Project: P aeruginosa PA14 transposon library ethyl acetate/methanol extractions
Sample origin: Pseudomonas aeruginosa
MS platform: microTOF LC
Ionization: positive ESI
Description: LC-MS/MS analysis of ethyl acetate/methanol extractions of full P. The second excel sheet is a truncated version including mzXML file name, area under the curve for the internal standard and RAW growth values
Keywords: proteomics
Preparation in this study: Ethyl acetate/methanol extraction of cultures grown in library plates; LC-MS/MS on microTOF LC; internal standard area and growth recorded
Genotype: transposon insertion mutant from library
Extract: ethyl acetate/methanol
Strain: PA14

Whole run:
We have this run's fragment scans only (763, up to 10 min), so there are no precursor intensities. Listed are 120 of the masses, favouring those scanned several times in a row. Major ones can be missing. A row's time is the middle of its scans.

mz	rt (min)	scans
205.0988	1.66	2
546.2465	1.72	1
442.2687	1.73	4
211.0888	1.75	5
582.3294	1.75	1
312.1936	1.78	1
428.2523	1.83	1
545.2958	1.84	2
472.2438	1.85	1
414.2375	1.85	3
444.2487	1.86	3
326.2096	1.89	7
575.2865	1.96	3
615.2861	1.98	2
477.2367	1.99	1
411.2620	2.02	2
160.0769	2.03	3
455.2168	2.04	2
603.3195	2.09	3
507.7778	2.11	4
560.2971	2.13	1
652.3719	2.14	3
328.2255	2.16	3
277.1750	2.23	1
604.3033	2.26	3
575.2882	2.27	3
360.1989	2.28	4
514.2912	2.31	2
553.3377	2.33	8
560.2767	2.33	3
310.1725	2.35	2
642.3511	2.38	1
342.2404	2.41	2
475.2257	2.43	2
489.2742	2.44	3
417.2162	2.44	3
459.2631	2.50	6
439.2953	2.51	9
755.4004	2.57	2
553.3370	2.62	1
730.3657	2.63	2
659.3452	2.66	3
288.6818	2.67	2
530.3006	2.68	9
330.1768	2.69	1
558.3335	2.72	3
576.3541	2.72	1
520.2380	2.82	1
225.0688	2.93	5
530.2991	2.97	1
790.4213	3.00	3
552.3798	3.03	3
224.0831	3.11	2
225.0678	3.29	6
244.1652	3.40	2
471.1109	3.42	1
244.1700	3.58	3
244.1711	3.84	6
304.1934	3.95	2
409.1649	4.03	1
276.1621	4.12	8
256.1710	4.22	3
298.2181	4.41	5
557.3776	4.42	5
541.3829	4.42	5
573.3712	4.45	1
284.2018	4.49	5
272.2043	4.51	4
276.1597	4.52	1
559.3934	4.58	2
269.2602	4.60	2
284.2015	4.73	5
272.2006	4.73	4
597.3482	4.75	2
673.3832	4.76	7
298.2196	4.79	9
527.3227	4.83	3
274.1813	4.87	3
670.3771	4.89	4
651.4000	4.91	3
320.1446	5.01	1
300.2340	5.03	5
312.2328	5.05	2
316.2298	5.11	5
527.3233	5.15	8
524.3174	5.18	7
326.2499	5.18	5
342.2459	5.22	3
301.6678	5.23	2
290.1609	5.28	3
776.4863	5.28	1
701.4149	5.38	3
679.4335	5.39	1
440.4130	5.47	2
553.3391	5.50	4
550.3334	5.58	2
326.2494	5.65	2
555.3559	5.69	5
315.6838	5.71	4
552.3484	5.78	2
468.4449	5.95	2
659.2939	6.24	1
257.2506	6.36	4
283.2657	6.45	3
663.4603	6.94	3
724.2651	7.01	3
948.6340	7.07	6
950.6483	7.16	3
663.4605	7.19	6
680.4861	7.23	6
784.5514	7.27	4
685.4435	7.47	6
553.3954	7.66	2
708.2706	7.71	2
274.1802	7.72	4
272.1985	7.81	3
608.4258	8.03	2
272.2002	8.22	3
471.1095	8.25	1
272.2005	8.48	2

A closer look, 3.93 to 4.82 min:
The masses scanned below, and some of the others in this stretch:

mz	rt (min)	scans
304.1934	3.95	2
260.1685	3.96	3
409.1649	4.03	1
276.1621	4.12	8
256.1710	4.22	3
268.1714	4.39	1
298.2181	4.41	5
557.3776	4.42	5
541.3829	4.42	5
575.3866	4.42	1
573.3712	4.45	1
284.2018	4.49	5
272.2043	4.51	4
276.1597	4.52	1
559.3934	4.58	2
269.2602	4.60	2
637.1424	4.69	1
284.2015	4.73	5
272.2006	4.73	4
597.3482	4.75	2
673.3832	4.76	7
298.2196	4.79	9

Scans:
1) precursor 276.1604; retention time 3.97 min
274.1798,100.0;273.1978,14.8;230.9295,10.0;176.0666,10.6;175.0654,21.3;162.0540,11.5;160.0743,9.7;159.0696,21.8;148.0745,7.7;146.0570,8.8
Composition C16H22NO3+; not identified further. This scan alone may not settle the call. Some main peaks are unassigned, so the spectrum may be mixed.

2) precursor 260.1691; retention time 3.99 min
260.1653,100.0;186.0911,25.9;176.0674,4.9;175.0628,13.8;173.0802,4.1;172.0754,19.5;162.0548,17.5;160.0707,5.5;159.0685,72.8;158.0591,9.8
Reads as calcium adduct ion (CaC15H26N+).

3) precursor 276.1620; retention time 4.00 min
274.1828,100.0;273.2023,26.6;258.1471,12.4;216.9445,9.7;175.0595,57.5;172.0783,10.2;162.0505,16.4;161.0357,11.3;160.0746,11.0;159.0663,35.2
Tentative composition C16H22NO3+. This scan alone may not settle the call. Some main peaks are unassigned, so the spectrum may be mixed.

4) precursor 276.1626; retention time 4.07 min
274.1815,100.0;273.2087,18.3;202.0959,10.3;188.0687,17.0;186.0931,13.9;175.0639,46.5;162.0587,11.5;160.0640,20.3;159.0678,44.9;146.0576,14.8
Tentative composition C16H22NO3+. This scan alone may not settle the call. Some main peaks are unassigned, so the spectrum may be mixed.

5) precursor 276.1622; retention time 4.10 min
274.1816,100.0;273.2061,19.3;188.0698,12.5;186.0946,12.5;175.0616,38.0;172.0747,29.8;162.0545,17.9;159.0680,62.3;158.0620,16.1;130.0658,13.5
Likely formula C16H21NO3 ([M+H]+, ion C16H22NO3+). This scan alone may not settle the call.
Annotated peaks: 130.0658 C9H8N+ | 162.0545 C9H8NO2+ | 172.0747 C11H10NO+ | 188.0698 C11H10NO2+

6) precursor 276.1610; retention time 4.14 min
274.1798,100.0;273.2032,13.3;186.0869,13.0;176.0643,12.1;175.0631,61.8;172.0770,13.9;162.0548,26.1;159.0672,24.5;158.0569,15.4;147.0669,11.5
Tentative composition C16H22NO3+. This scan alone may not settle the call. Some main peaks are unassigned, so the spectrum may be mixed.

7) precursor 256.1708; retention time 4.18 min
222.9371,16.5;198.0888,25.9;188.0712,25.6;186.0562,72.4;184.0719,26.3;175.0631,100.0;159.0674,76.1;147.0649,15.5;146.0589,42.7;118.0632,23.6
Reads as calcium adduct ion (CaC13H28O2+).

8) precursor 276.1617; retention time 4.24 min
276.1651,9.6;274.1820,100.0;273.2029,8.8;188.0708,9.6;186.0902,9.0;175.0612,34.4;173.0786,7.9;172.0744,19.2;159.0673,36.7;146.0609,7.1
Tentative composition C16H22NO3+. This scan alone may not settle the call.

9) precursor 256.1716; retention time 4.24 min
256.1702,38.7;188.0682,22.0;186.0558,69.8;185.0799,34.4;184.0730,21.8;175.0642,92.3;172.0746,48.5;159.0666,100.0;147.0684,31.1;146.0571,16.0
Tentative composition C17H22NO+. This scan alone may not settle the call. Some main peaks are unassigned, so the spectrum may be mixed.

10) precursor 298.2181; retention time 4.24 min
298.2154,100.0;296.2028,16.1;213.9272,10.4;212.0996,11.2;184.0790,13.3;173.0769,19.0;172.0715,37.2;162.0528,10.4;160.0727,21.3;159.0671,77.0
Tentatively CCCCCCCCC=CCc1cc(=O)c2ccccc2[nH]1 or a related isomer (C20H27NO, [M+H]+).

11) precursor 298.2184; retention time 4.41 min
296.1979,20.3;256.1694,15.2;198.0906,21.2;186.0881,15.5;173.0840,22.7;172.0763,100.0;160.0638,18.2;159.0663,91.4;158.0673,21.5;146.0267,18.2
Likely formula C20H27NO ([M+H]+, ion C20H28NO+). Likely class: Quinolines and derivatives.
Annotated peaks: 172.0763 C11H10NO+ | 198.0906 C13H12NO+ | 256.1694 C17H22NO+

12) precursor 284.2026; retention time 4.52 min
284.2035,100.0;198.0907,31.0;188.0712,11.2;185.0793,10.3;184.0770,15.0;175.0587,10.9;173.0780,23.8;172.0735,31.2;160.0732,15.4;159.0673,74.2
Likely formula C19H25NO ([M+H]+, ion C19H26NO+).

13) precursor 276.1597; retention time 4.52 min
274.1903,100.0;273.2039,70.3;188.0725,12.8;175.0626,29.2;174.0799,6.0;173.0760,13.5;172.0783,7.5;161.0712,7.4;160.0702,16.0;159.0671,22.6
Tentative composition C16H22NO3+. This scan alone may not settle the call. Some main peaks are unassigned, so the spectrum may be mixed.

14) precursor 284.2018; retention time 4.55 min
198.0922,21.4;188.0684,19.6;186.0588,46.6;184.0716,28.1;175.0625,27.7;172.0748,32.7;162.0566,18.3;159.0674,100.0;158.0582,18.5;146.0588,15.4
Likely formula C19H25NO ([M+H]+, ion C19H26NO+). Likely class: Quinolines and derivatives.
Annotated peaks: 146.0588 C9H8NO+ | 158.0582 C10H8NO+ | 172.0748 C11H10NO+ | 198.0922 C13H12NO+
Candidates for C19H25NO [M+H]+, with the chance of each: CCCCCCCCC=Cc1cc(=O)c2ccccc2[nH]1 (in silico): 0.15 | 3-methyl-2-[(E)-non-1-enyl]-1H-quinolin-4-one, CCCCCCCC=Cc1[nH]c2ccccc2c(=O)c1C: 0.03 | something else: 0.82

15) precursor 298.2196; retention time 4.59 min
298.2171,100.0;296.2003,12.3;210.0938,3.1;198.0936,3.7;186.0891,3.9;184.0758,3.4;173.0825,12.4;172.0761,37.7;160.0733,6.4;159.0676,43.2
Tentatively CCCCCCCCC=CCc1cc(=O)c2ccccc2[nH]1 or a related isomer (C20H27NO, [M+H]+).
Annotated peaks: 172.0761 C11H10NO+ | 184.0758 C12H10NO+ | 186.0891 C12H12NO+ | 198.0936 C13H12NO+ | 298.2171 C20H28NO+ precursor

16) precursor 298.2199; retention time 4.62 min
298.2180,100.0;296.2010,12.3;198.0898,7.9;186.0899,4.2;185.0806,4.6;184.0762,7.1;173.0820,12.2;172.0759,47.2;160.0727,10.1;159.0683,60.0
Tentatively CCCCCCCCC=CCc1cc(=O)c2ccccc2[nH]1 or a related isomer (C20H27NO, [M+H]+).
Annotated peaks: 172.0759 C11H10NO+ | 184.0762 C12H10NO+ | 186.0899 C12H12NO+ | 198.0898 C13H12NO+ | 298.2180 C20H28NO+ precursor

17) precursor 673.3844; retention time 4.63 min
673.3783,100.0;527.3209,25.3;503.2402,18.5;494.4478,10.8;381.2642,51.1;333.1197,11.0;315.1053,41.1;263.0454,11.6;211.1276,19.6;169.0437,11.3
Tentative composition C32H58NaO13+. This scan alone may not settle the call.
Annotated peaks: 333.1197 C14H21O9+ | 503.2402 C22H40NaO11+ | 673.3783 C32H58NaO13+ precursor
Candidates for C32H58O13 [M+Na]+, with the chance of each: Rha-Rha-C10-C10, CCCCCCCC(CC(=O)O)OC(=O)CC(CCCCCCC)OC1OC(C)C(O)C(O)C1OC1OC(C)C(O)C(O)C1O: 0.31 | CCCCCCCC(CC(=O)O)OC(=O)CC(CCCCCCC)OC1OC(C)C(O)C(OC2OC(C)C(O)C(O)C2O)C1O: 0.12 | CCCCCCCC(CC(=O)O)OC(=O)CC(CCCCCCC)OC1(OC2OC(C)C(O)C(O)C2O)COC(C)C(O)C1O: 0.06 | CCCCCC(C)C(CC(=O)O)OC(=O)CC(OC1OC(C)C(O)C(O)C1OC1OC(C)C(O)C(O)C1O)C(C)CCCCC: 0.04 | something else: 0.47

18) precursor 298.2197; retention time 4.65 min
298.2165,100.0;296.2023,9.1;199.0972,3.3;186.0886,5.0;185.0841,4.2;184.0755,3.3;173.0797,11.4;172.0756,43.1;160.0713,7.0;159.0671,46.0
Tentatively CCCCCCCCC=CCc1cc(=O)c2ccccc2[nH]1 or a related isomer (C20H27NO, [M+H]+). Likely class: Quinolines and derivatives.
Annotated peaks: 172.0756 C11H10NO+ | 184.0755 C12H10NO+ | 298.2165 C20H28NO+ precursor

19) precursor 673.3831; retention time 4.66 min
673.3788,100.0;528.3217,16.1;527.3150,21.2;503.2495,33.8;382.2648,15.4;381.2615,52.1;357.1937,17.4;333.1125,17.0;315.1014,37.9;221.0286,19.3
Tentative composition C32H58NaO13+. This scan alone may not settle the call.
Annotated peaks: 357.1937 C18H29O7+ | 527.3150 C26H48NaO9+ | 673.3788 C32H58NaO13+ precursor
Candidates for C32H58O13 [M+Na]+, with the chance of each: Rha-Rha-C10-C10, CCCCCCCC(CC(=O)O)OC(=O)CC(CCCCCCC)OC1OC(C)C(O)C(O)C1OC1OC(C)C(O)C(O)C1O: 0.31 | CCCCCCCC(CC(=O)O)OC(=O)CC(CCCCCCC)OC1OC(C)C(O)C(OC2OC(C)C(O)C(O)C2O)C1O: 0.12 | CCCCCCCC(CC(=O)O)OC(=O)CC(CCCCCCC)OC1(OC2OC(C)C(O)C(O)C2O)COC(C)C(O)C1O: 0.06 | CCCCCC(C)C(CC(=O)O)OC(=O)CC(OC1OC(C)C(O)C(O)C1OC1OC(C)C(O)C(O)C1O)C(C)CCCCC: 0.04 | something else: 0.47

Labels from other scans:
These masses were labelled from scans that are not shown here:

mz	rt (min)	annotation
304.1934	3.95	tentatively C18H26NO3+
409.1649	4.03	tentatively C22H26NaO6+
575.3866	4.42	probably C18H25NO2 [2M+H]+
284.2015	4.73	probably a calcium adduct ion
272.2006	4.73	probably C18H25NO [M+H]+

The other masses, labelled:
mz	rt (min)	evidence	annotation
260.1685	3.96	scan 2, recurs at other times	probably a calcium adduct ion (perhaps background, or a peak's tail)
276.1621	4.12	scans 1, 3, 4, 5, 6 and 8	probably C16H21NO3 [M+H]+
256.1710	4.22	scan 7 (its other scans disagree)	probably a calcium adduct ion
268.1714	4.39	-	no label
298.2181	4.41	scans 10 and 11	tentatively CCCCCCCCC=CCc1cc(=O)c2ccccc2[nH]1 or an isomer, C20H27NO [M+H]+
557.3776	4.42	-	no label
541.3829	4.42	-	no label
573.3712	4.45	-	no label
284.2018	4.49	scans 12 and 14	probably C19H25NO [M+H]+
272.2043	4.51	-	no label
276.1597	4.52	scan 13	tentatively C16H22NO3+ (the spectrum may be mixed)
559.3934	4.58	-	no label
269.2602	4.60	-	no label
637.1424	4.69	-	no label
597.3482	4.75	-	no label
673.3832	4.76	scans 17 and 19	tentatively C32H58NaO13+
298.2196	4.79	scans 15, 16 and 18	tentatively CCCCCCCCC=CCc1cc(=O)c2ccccc2[nH]1 or an isomer, C20H27NO [M+H]+